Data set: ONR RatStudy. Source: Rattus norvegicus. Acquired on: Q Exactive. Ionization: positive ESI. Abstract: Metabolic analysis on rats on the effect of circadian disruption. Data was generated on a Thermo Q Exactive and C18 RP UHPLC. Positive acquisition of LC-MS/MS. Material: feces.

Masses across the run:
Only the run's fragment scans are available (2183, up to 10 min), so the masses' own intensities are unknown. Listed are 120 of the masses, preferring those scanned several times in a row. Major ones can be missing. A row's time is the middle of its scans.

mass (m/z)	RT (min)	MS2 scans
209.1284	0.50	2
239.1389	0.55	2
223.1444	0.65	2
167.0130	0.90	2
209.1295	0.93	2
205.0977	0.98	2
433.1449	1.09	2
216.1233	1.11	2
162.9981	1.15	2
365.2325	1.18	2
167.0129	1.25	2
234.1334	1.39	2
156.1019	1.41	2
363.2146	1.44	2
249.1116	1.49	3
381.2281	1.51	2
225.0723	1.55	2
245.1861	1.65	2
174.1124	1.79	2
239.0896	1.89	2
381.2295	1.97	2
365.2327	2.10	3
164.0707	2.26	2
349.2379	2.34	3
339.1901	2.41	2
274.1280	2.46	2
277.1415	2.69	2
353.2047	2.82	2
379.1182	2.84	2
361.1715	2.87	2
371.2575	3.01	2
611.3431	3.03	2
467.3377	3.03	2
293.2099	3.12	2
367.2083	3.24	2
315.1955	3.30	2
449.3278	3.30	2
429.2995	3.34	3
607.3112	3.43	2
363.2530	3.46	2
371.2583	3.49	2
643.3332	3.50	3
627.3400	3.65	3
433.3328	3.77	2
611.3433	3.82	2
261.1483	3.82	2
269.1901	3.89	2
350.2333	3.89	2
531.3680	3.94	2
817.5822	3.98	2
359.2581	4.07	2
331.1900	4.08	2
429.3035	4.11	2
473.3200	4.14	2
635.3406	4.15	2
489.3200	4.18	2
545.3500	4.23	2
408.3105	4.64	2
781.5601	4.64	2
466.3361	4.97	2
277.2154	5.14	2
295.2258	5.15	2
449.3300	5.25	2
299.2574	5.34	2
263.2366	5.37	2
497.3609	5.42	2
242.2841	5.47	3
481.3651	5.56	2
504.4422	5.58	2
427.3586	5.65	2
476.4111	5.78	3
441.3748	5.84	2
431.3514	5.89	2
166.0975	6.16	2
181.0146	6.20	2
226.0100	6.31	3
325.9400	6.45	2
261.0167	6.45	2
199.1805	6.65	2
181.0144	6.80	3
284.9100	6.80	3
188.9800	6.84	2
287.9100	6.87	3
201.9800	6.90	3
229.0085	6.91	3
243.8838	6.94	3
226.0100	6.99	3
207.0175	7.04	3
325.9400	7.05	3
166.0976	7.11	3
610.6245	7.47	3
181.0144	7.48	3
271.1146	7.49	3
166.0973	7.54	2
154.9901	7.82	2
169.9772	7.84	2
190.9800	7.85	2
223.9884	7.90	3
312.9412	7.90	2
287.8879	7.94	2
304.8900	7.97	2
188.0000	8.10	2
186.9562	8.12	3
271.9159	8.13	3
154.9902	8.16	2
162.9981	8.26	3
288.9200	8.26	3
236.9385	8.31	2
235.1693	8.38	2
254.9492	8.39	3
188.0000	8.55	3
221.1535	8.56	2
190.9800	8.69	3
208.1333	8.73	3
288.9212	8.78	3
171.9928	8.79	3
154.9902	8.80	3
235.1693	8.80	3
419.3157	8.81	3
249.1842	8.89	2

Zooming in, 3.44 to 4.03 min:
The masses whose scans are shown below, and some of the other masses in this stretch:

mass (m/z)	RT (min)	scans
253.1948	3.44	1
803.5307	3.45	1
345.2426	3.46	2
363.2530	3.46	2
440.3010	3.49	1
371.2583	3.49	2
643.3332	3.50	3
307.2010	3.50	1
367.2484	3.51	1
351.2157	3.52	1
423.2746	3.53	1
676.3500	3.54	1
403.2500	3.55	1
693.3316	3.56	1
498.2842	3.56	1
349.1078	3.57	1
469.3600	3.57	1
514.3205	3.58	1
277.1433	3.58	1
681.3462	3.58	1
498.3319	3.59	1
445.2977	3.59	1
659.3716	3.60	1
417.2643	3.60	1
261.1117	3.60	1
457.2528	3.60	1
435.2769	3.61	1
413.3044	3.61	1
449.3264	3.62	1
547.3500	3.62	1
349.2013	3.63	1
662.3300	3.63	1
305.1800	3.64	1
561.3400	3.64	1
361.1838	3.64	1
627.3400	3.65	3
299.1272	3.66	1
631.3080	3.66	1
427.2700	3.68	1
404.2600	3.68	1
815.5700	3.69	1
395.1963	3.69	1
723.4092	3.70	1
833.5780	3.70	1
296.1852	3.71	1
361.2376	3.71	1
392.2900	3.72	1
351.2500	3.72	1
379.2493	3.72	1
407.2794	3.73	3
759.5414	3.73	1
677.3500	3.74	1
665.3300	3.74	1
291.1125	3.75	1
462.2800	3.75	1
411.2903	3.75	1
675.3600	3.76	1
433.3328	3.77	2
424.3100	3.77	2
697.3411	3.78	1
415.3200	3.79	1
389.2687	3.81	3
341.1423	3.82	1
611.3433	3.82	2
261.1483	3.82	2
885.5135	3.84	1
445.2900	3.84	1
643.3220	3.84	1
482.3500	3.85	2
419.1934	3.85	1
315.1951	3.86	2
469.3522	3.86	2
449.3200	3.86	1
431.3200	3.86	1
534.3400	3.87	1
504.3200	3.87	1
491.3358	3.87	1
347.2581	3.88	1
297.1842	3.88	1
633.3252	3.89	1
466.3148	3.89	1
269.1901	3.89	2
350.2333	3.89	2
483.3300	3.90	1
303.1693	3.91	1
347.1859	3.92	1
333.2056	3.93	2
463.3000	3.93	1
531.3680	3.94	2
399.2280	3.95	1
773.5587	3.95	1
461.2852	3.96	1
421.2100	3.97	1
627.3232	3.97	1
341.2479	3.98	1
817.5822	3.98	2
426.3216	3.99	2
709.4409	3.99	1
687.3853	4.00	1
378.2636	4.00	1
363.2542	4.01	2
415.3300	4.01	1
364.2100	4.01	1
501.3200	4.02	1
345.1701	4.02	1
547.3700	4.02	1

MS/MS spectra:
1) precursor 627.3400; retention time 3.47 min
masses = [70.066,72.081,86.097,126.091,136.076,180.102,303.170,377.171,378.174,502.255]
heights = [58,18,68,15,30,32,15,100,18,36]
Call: Ion C33H47N4O8+, likely [M+H]+ of C33H46N4O8; structure open. Estimated probability 0.95.
Peak formulas, by exact mass: 70.066 = C4H8N+; 72.081 = C4H10N+; 86.097 = C5H12N+; 126.091 = C7H12NO+; 136.076 = C8H10NO+; 180.102 = C10H14NO2+; 303.170 = C17H23N2O3+; 377.171 = C19H25N2O6+; 502.255 = C26H36N3O7+ loss of C7H11NO

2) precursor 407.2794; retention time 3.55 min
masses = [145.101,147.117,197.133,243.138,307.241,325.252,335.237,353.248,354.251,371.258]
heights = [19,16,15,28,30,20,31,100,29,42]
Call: C24H38O5, [M+H]+: 3-alpha-7-beta-12-keto or an isomer (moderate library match). CC(CCC(=O)O)C1CCC2C3C(O)CC4CC(O)CCC4(C)C3CC(=O)C12C.
Peak formulas, by exact mass: 145.101 = C11H13+; 147.117 = C11H15+; 197.133 = C15H17+; 307.241 = C23H31+; 325.252 = C23H33O+; 335.237 = C24H31O+; 353.248 = C24H33O2+ loss of 3 H2O; 371.258 = C24H35O3+ loss of 2 H2O

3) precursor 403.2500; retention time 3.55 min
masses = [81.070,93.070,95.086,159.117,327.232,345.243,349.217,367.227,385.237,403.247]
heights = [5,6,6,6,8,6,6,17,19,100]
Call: Ion C24H35O5+, likely [M+H]+ of C24H34O5; structure open. Estimated probability 0.71.
Peak formulas, by exact mass: 81.070 = C6H9+; 93.070 = C7H9+; 95.086 = C7H11+; 159.117 = C12H15+; 327.232 = C22H31O2+ loss of C2H4O3; 345.243 = C22H33O3+ loss of C2H2O2; 349.217 = C24H29O2+ loss of 3 H2O; 367.227 = C24H31O3+ loss of 2 H2O; 385.237 = C24H33O4+ loss of H2O; 403.247 = C24H35O5+ precursor

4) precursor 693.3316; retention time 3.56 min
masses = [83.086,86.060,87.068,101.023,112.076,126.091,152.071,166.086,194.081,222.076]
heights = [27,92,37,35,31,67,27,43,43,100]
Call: By mass alone: 101.023 C4H5O3+, 86.060 C4H8NO+, 83.086 C6H11+.

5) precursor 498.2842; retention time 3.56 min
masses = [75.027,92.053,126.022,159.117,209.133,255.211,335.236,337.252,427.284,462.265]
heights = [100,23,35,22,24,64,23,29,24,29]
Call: Ion formula probably C22H45NO9P+. The call may need more than this one scan. Estimated probability 0.66.
Peak formulas, by exact mass: 159.117 = C12H15+; 209.133 = C16H17+; 255.211 = C19H27+; 335.236 = C17H36O4P+ loss of C5H9NO5; 427.284 = C20H44O7P+ loss of C2HNO2

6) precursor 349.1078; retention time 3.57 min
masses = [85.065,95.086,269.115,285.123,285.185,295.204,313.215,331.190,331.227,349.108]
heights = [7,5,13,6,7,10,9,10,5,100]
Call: Ion C16H22NaO5S+, likely [M+Na]+ of C16H22O5S; structure open. Estimated probability 0.92.
Peak formulas, by exact mass: 85.065 = C5H9O+; 95.086 = C7H11+; 269.115 = C15H18NaO3+ loss of CH4O2S; 349.108 = C16H22NaO5S+ precursor

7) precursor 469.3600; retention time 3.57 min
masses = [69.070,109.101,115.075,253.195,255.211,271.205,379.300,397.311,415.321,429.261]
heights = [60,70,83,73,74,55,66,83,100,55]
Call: By mass alone: 109.101 C8H13+, 69.070 C5H9+.

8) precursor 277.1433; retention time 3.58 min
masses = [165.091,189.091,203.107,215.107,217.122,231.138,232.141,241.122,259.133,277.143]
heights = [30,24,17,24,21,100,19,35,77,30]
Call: Ion C16H21O4+, likely [M+H]+ of C16H20O4; structure open. Estimated probability 0.85.
Possible structures (probability): CC1=C(C)C(=O)C(CCC2(C)CCC(=O)O2)=C(C)C1=O as [M+H]+: 0.21; CC(=CCC1=C(C)C(=O)C(C)=C(C)C1=O)CCC(=O)O as [M+H]+: 0.16; Tocopheronic acid, CC1=C(C)C(=O)C(CCC(C)(O)CCC(=O)O)=C(C)C1=O as [M+H-H2O]+: 0.07; something else: 0.56
Peak formulas, by exact mass: 165.091 = C10H13O2+ loss of C6H8O2; 189.091 = C12H13O2+ loss of C4H8O2; 203.107 = C13H15O2+ loss of C3H6O2; 215.107 = C14H15O2+ loss of C2H6O2; 217.122 = C14H17O2+ loss of C2H4O2; 231.138 = C15H19O2+ loss of CH2O2; 241.122 = C16H17O2+ loss of 2 H2O; 259.133 = C16H19O3+ loss of H2O; 277.143 = C16H21O4+ precursor

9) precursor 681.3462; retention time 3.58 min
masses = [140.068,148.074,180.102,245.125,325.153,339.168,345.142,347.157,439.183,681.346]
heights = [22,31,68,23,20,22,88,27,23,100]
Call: Ion C38H43F2N8O2+; neutral C38H42F2N8O2, RDBE 21; structure open.
Peak formulas, by exact mass: 180.102 = C10H14NO2+; 245.125 = C10H13N8+; 345.142 = C19H19F2N2O2+; 681.346 = C38H43F2N8O2+ precursor

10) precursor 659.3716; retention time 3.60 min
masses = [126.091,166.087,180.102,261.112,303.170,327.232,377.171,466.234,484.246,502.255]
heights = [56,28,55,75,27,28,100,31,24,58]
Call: Unassigned.

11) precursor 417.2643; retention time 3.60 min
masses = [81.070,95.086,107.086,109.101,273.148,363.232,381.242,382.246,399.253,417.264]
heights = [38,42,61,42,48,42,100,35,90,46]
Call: The ion is C25H37O5+. Estimated probability 1.00.
Peak formulas, by exact mass: 81.070 = C6H9+; 95.086 = C7H11+; 107.086 = C8H11+; 109.101 = C8H13+; 273.148 = C17H21O3+ loss of C8H16O2; 363.232 = C25H31O2+ loss of 3 H2O; 381.242 = C25H33O3+ loss of 2 H2O; 399.253 = C25H35O4+ loss of H2O; 417.264 = C25H37O5+ precursor

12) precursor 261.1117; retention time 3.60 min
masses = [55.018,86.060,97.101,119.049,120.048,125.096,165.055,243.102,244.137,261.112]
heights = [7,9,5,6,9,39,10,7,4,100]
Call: The ion is C15H17O4+. Estimated probability 0.99.
Peak formulas, by exact mass: 55.018 = C3H3O+; 97.101 = C7H13+ loss of C8H4O4; 119.049 = C8H7O+ loss of C7H10O3; 125.096 = C8H13O+ loss of C7H4O3; 165.055 = C9H9O3+ loss of C6H8O; 243.102 = C15H15O3+ loss of H2O; 261.112 = C15H17O4+ precursor

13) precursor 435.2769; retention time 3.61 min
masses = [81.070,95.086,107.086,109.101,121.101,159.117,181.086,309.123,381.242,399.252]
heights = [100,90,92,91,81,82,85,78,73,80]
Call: Ion formula probably C25H39O6+. This scan alone may not settle the call. Estimated probability 0.76.
Peak formulas, by exact mass: 81.070 = C6H9+; 95.086 = C7H11+; 107.086 = C8H11+; 109.101 = C8H13+; 159.117 = C12H15+; 181.086 = C10H13O3+; 381.242 = C25H33O3+ loss of 3 H2O; 399.252 = C25H35O4+ loss of 2 H2O

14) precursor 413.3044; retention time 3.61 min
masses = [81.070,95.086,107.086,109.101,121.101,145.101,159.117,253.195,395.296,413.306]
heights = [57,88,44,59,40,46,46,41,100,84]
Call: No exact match. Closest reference: 9-acetyl-17-hydroxy-10,14-dimethyl-20-oxahexacyclo[11.9.0.0<2,10>.0<4,9>.0<14, 19>.0<19,21>]docosane, CC(=O)C12CCCCC1CC1C3CC4OC45CC(O)CCC5(C)C3CCC12C ([M+H-H2O]+ 369.2788), shifted by +44.0262 (+C2H4O). 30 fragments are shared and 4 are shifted. That gives C27H41O3+. The formula is firmer than the structure.
Peak formulas, by exact mass: 81.070 = C6H9+; 95.086 = C7H11+; 107.086 = C8H11+; 109.101 = C8H13+; 145.101 = C11H13+; 159.117 = C12H15+; 395.296 = C27H39O2+ loss of H2O; 413.306 = C27H41O3+ precursor

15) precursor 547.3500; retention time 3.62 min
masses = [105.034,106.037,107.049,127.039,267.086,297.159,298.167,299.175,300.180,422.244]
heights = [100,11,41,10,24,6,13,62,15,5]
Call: Candidate ion formulas, none certain: C27H52N2O7P+ 0.10.

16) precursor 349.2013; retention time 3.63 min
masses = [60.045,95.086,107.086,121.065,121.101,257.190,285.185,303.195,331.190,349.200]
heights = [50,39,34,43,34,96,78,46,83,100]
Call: Ion C20H29O5+, likely [M+H]+ of C20H28O5; structure open. Estimated probability 0.94.
Peak formulas, by exact mass: 95.086 = C7H11+; 107.086 = C8H11+; 121.065 = C8H9O+; 257.190 = C18H25O+ loss of C2H4O4; 285.185 = C19H25O2+ loss of CH2O2 + H2O; 303.195 = C19H27O3+ loss of CH2O2; 331.190 = C20H27O4+ loss of H2O; 349.200 = C20H29O5+ precursor

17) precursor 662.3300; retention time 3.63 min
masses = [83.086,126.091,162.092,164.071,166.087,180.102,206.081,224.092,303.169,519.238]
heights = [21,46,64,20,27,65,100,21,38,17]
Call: Candidate ion formulas, none certain: C36H49NNaO9+ 0.09. By mass alone: 83.086 C6H11+.

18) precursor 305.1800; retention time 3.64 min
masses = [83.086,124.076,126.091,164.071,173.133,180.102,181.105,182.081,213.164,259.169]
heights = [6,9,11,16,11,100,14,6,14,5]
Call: By mass alone: 173.133 C13H17+, 83.086 C6H11+.

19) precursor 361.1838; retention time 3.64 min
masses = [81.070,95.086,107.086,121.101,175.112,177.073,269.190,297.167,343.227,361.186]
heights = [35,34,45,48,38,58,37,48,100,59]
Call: Precursor loses CH2O2 + H2O to 297.167. By mass alone: 107.086 C8H11+, 95.086 C7H11+, 81.070 C6H9+.

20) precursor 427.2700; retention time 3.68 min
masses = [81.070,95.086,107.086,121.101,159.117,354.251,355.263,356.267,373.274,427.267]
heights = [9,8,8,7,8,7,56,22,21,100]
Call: By mass alone: 159.117 C12H15+, 107.086 C8H11+, 95.086 C7H11+, 81.070 C6H9+.

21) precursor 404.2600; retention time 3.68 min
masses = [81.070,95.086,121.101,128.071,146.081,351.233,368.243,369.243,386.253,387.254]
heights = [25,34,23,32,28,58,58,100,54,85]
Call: Candidate ion formulas, none certain: C27H34NO2+ 0.11. By mass alone: 146.081 C6H12NO3+, 95.086 C7H11+, 81.070 C6H9+.

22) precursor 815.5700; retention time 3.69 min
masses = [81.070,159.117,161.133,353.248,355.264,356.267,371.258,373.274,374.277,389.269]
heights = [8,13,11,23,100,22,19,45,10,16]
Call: By mass alone: 161.133 C12H17+, 159.117 C12H15+, 81.070 C6H9+.

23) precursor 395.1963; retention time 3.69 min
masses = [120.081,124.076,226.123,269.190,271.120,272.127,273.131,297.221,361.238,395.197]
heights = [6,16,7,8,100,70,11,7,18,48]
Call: Ion formula probably C23H27N2O4+. This scan alone may not settle the call. Estimated probability 0.80.
Peak formulas, by exact mass: 120.081 = C8H10N+; 124.076 = C7H10NO+; 226.123 = C15H16NO+ loss of C8H11NO3; 269.190 = C19H25O+ loss of C4H2N2O3; 271.120 = C16H17NO3+•; 272.127 = C16H18NO3+ loss of C7H9NO; 395.197 = C23H27N2O4+ precursor

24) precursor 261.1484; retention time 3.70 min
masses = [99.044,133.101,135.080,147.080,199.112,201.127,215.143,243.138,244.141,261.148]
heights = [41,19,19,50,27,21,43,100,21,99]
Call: The ion is C16H21O3+. Estimated probability 0.99.
Peak formulas, by exact mass: 99.044 = C5H7O2+ loss of C11H14O; 135.080 = C9H11O+ loss of C7H10O2; 147.080 = C10H11O+ loss of C6H10O2; 199.112 = C14H15O+ loss of C2H6O2; 201.127 = C14H17O+ loss of C2H4O2; 215.143 = C15H19O+ loss of CH2O2; 243.138 = C16H19O2+ loss of H2O; 261.148 = C16H21O3+ precursor

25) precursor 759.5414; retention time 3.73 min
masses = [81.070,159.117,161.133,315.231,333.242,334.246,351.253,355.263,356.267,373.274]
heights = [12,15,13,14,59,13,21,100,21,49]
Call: By mass alone: 161.133 C12H17+, 159.117 C12H15+, 81.070 C6H9+.

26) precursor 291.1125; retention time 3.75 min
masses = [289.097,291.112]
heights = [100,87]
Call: Candidate ion formulas, none certain: C18H15N2O2+ 0.88. The first would be C18H14N2O2 as [M+H]+.

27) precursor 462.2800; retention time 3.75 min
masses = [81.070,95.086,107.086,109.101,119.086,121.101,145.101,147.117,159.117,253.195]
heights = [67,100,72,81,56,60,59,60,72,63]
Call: Ion formula probably C24H41NNaO6+. This ion alone may not settle the call. Estimated probability 0.69.
Peak formulas, by exact mass: 81.070 = C6H9+; 95.086 = C7H11+; 107.086 = C8H11+; 109.101 = C8H13+; 119.086 = C9H11+; 145.101 = C11H13+; 147.117 = C11H15+; 159.117 = C12H15+; 253.195 = C19H25+

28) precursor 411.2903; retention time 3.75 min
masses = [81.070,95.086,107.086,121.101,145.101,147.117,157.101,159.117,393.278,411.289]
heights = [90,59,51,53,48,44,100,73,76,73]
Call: The ion is C27H39O3+. Estimated probability 1.00.
Peak formulas, by exact mass: 81.070 = C6H9+; 95.086 = C7H11+; 107.086 = C8H11+; 145.101 = C11H13+; 147.117 = C11H15+; 157.101 = C12H13+; 159.117 = C12H15+; 393.278 = C27H37O2+ loss of H2O; 411.289 = C27H39O3+ precursor

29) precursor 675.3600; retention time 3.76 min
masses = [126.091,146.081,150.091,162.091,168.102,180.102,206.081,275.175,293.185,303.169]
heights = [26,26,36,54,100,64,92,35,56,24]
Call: By mass alone: 146.081 C6H12NO3+.

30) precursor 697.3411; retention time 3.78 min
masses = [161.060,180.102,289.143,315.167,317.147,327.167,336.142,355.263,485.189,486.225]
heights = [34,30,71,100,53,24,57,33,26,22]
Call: Not annotated.

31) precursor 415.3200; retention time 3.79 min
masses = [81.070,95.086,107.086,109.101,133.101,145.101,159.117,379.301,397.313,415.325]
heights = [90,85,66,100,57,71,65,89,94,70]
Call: By mass alone: 159.117 C12H15+, 145.101 C11H13+, 109.101 C8H13+, 107.086 C8H11+, 95.086 C7H11+, 81.070 C6H9+.

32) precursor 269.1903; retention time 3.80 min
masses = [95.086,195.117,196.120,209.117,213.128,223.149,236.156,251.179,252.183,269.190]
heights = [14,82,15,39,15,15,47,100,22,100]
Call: The ion is C19H25O+. Estimated probability 1.00.
Peak formulas, by exact mass: 95.086 = C7H11+ loss of C12H14O; 195.117 = C15H15+ loss of C4H10O; 213.128 = C15H17O+ loss of C4H8; 223.149 = C17H19+ loss of C2H6O; 236.156 = C18H20+•; 251.179 = C19H23+ loss of H2O; 269.190 = C19H25O+ precursor

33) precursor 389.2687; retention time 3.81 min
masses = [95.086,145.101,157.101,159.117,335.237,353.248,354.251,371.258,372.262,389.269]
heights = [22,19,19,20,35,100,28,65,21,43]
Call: The ion is C24H37O4+. Estimated probability 1.00.
Peak formulas, by exact mass: 95.086 = C7H11+; 145.101 = C11H13+; 157.101 = C12H13+; 159.117 = C12H15+; 335.237 = C24H31O+ loss of 3 H2O; 353.248 = C24H33O2+ loss of 2 H2O; 371.258 = C24H35O3+ loss of H2O; 389.269 = C24H37O4+ precursor

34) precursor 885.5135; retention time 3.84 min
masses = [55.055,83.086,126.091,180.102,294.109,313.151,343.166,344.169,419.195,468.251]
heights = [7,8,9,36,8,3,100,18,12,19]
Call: By mass alone: 83.086 C6H11+, 55.055 C4H7+.

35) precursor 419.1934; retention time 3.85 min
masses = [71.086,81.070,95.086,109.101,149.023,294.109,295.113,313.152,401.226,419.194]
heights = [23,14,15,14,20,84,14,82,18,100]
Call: By mass alone: 109.101 C8H13+, 95.086 C7H11+, 81.070 C6H9+, 71.086 C5H11+.

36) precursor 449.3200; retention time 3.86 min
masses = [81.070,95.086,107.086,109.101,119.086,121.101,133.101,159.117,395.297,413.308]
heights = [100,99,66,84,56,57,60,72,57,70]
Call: By mass alone: 159.117 C12H15+, 119.086 C9H11+, 109.101 C8H13+, 107.086 C8H11+, 95.086 C7H11+, 81.070 C6H9+.

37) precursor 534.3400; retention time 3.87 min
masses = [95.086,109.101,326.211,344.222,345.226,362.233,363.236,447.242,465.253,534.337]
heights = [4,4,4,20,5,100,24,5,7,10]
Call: Candidate ion formulas, none certain: C30H48NO7+ 0.23.

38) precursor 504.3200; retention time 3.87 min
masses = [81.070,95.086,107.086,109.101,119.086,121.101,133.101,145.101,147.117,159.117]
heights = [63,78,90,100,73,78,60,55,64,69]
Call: Candidate ion formulas, none certain: C31H42N3O3+ 0.11. By mass alone: 159.117 C12H15+, 147.117 C11H15+, 145.101 C11H13+, 119.086 C9H11+, 109.101 C8H13+, 107.086 C8H11+, 95.086 C7H11+, 81.070 C6H9+.

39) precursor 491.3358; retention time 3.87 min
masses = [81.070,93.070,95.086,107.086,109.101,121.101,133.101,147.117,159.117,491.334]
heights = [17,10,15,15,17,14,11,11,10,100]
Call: Ion formula probably C27H48NaO6+. Estimated probability 0.50.
Peak formulas, by exact mass: 81.070 = C6H9+; 93.070 = C7H9+; 95.086 = C7H11+; 107.086 = C8H11+; 109.101 = C8H13+; 147.117 = C11H15+; 159.117 = C12H15+; 491.334 = C27H48NaO6+ precursor

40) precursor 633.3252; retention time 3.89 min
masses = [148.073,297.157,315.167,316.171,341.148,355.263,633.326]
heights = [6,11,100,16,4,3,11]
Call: Ion formula probably C33H46N4NaO7+. This ion alone may not settle the call. Estimated probability 0.52.
Peak formulas, by exact mass: 148.073 = C7H11NNaO+; 633.326 = C33H46N4NaO7+ precursor

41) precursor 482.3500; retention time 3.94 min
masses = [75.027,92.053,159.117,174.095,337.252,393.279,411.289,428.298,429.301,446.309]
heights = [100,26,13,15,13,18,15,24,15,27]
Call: The ion is C27H48NO6+. This scan alone may not settle the call. Some main peaks are unassigned, so the spectrum may be mixed.

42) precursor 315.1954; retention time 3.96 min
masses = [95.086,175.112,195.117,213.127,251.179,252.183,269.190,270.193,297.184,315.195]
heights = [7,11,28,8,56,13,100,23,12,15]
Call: The ion is C20H27O3+. Estimated probability 1.00.
Peak formulas, by exact mass: 95.086 = C7H11+; 175.112 = C12H15O+ loss of C8H12O2; 195.117 = C15H15+ loss of C5H12O3; 213.127 = C15H17O+ loss of C5H10O2; 251.179 = C19H23+ loss of CH2O2 + H2O; 269.190 = C19H25O+ loss of CH2O2; 297.184 = C20H25O2+ loss of H2O; 315.195 = C20H27O3+ precursor

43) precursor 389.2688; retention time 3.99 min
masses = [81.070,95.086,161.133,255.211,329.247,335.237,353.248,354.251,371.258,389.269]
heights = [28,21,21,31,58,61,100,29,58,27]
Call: The ion is C24H37O4+. Estimated probability 1.00. Likely class: Steroids and steroid derivatives.
Peak formulas, by exact mass: 81.070 = C6H9+; 95.086 = C7H11+; 161.133 = C12H17+; 255.211 = C19H27+ loss of C5H10O4; 329.247 = C22H33O2+ loss of C2H4O2; 335.237 = C24H31O+ loss of 3 H2O; 353.248 = C24H33O2+ loss of 2 H2O; 371.258 = C24H35O3+ loss of H2O; 389.269 = C24H37O4+ precursor

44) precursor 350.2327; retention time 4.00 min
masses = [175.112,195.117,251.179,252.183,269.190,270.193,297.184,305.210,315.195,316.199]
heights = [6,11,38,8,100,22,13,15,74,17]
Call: [M+NH4]+ of C20H28O4; a weak lead is CC(C)(O)c1ccc2c(c1)C(O)CC1C(C)(C(=O)O)CCCC21C or something close to it. Estimated probability 0.65.
Possible structures for C20H28O4 [M+NH4]+ (probability): CC(C)(O)c1ccc2c(c1)C(O)CC1C(C)(C(=O)O)CCCC21C: 0.28; CC(CO)c1ccc2c(c1)C(O)CC1C(C)(C(=O)O)CCCC21C: 0.12; 1beta,7beta-Dihydroxydehydroabietic acid, CC(C)c1ccc2c(c1)C(O)CC1C(C)(C(=O)O)CCC(O)C21C: 0.05; CC(C)(O)c1ccc2c(c1)CCC1C(C)(C(=O)O)CCC(O)C21C: 0.03; CC(O)(CO)c1ccc2c(c1)CCC1C(C)(C(=O)O)CCCC21C: 0.03; something else: 0.49
Peak formulas, by exact mass: 175.112 = C12H15O+ loss of C8H17NO3; 251.179 = C19H23+; 269.190 = C19H25O+; 297.184 = C20H25O2+ loss of 2 H2O + NH3; 305.210 = C19H29O3+ loss of CH3NO; 315.195 = C20H27O3+ loss of H2O + NH3

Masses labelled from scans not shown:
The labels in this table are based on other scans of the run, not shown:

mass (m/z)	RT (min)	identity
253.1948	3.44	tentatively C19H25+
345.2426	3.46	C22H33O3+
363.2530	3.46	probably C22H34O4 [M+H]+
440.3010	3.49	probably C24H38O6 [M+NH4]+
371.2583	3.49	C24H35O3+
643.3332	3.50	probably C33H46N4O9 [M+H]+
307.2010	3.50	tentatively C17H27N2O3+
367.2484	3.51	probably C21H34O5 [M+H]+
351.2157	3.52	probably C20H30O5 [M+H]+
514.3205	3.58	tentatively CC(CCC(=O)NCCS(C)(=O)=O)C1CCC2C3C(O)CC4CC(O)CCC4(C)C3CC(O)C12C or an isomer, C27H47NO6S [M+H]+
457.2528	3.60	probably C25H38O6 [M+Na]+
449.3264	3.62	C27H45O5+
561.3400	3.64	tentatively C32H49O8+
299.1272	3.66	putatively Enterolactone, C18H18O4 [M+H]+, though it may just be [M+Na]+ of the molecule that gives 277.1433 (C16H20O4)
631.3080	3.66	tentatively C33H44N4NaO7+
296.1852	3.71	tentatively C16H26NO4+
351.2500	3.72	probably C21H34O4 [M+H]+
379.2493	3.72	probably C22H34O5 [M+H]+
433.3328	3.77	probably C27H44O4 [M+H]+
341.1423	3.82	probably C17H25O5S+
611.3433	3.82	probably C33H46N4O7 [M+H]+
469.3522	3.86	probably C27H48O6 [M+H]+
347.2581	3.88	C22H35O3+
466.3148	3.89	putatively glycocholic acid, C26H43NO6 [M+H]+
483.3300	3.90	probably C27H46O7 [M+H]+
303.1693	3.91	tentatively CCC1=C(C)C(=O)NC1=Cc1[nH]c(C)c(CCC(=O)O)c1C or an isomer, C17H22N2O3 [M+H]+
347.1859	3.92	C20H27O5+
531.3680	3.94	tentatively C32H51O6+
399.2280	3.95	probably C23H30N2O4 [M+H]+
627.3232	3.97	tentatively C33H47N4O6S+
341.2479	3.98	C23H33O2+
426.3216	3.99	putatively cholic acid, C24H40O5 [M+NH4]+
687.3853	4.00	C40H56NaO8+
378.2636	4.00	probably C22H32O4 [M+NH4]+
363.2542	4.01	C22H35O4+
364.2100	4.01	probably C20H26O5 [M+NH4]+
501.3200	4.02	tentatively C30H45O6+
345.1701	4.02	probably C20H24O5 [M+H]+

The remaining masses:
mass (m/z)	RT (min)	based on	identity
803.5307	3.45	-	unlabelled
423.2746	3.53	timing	probably [M+H]+ of the molecule that gives 440.3010 (C24H38O6)
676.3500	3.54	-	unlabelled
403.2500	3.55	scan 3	probably C24H34O5 [M+H]+
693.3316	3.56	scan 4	unlabelled
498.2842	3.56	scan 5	tentatively C22H45NO9P+
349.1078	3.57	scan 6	probably C16H22O5S [M+Na]+
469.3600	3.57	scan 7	unlabelled
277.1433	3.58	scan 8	probably C16H20O4 [M+H]+
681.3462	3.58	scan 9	C38H43F2N8O2+
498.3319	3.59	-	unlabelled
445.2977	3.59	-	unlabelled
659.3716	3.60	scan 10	unlabelled
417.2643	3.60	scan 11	C25H37O5+
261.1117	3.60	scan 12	C15H17O4+
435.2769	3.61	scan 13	tentatively C25H39O6+
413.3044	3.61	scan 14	C27H41O3+
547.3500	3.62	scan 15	unlabelled
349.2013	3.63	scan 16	probably C20H28O5 [M+H]+
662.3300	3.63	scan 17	unlabelled
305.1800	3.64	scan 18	unlabelled
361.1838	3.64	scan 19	unlabelled
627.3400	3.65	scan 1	probably C33H46N4O8 [M+H]+
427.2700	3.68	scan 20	unlabelled
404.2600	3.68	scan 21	unlabelled
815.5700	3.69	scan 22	unlabelled
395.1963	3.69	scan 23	tentatively C23H27N2O4+
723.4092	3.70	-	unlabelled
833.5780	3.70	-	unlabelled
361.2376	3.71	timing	probably [M+H-H2O]+ of the molecule that gives 379.2493 (C22H34O5)
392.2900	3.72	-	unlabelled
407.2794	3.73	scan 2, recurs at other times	tentatively 3-alpha-7-beta-12-keto or an isomer, C24H38O5 [M+H]+ (perhaps background, or a peak's tail)
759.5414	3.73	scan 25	unlabelled
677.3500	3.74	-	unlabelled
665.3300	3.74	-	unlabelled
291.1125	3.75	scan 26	unlabelled
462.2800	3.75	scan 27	tentatively C24H41NNaO6+
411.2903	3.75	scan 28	C27H39O3+
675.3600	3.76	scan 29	unlabelled
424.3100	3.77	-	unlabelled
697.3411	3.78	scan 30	unlabelled
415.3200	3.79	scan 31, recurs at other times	unlabelled (perhaps background, or a peak's tail)
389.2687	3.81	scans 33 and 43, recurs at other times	C24H37O4+ (perhaps background, or a peak's tail)
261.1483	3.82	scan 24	C16H21O3+
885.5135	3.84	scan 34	unlabelled
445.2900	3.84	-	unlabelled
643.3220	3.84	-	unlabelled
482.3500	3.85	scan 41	probably C27H48NO6+ (the spectrum may be mixed)
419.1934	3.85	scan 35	unlabelled
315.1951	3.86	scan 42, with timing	probably [M+H-H2O]+ of the molecule that gives 350.2333 (C20H28O4)
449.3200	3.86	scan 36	unlabelled
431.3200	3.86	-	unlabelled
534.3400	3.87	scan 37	unlabelled
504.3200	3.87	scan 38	unlabelled
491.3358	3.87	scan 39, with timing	probably [M+Na]+ of the molecule that gives 469.3522 (C27H48O6)
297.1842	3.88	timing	probably [M+H-2H2O]+ of the molecule that gives 350.2333 (C20H28O4)
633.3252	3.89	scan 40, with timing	probably [M+Na]+ of the molecule that gives 611.3433 (C33H46N4O7)
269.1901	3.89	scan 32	C19H25O+
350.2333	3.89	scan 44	tentatively CC(C)(O)c1ccc2c(c1)C(O)CC1C(C)(C(=O)O)CCCC21C or an isomer, C20H28O4 [M+NH4]+
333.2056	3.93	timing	probably [M+H]+ of the molecule that gives 350.2333 (C20H28O4)
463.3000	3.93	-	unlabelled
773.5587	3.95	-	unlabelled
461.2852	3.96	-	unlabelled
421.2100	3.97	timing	probably [M+Na]+ of the molecule that gives 399.2280 (C23H30N2O4)
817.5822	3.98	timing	probably [2M+H]+ of the molecule that gives 426.3216 (putatively cholic acid)
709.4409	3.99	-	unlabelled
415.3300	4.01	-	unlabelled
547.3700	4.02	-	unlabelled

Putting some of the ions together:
- At 3.49 min, 2 masses probably come from one molecule, C24H38O6: 440.3010 [M+NH4]+ and 423.2746 [M+H]+.
- At 3.72 min, 2 masses probably come from one molecule, C22H34O5: 379.2493 [M+H]+ and 361.2376 [M+H-H2O]+.
- At 3.82 min, 2 masses probably come from one molecule, C33H46N4O7: 611.3433 [M+H]+ and 633.3252 [M+Na]+.
- At 3.86 min, 2 masses probably come from one molecule, C27H48O6: 469.3522 [M+H]+ and 491.3358 [M+Na]+.
- At 3.89 min, 4 masses probably come from one molecule, tentatively CC(C)(O)c1ccc2c(c1)C(O)CC1C(C)(C(=O)O)CCCC21C or an isomer (C20H28O4): 350.2333 [M+NH4]+, 333.2056 [M+H]+, 315.1951 [M+H-H2O]+ and 297.1842 [M+H-2H2O]+.
- At 3.95 min, 2 masses probably come from one molecule, C23H30N2O4: 399.2280 [M+H]+ and 421.2100 [M+Na]+.
- At 3.99 min, 2 masses probably come from one molecule, putatively cholic acid (C24H40O5): 426.3216 [M+NH4]+ and 817.5822 [2M+H]+.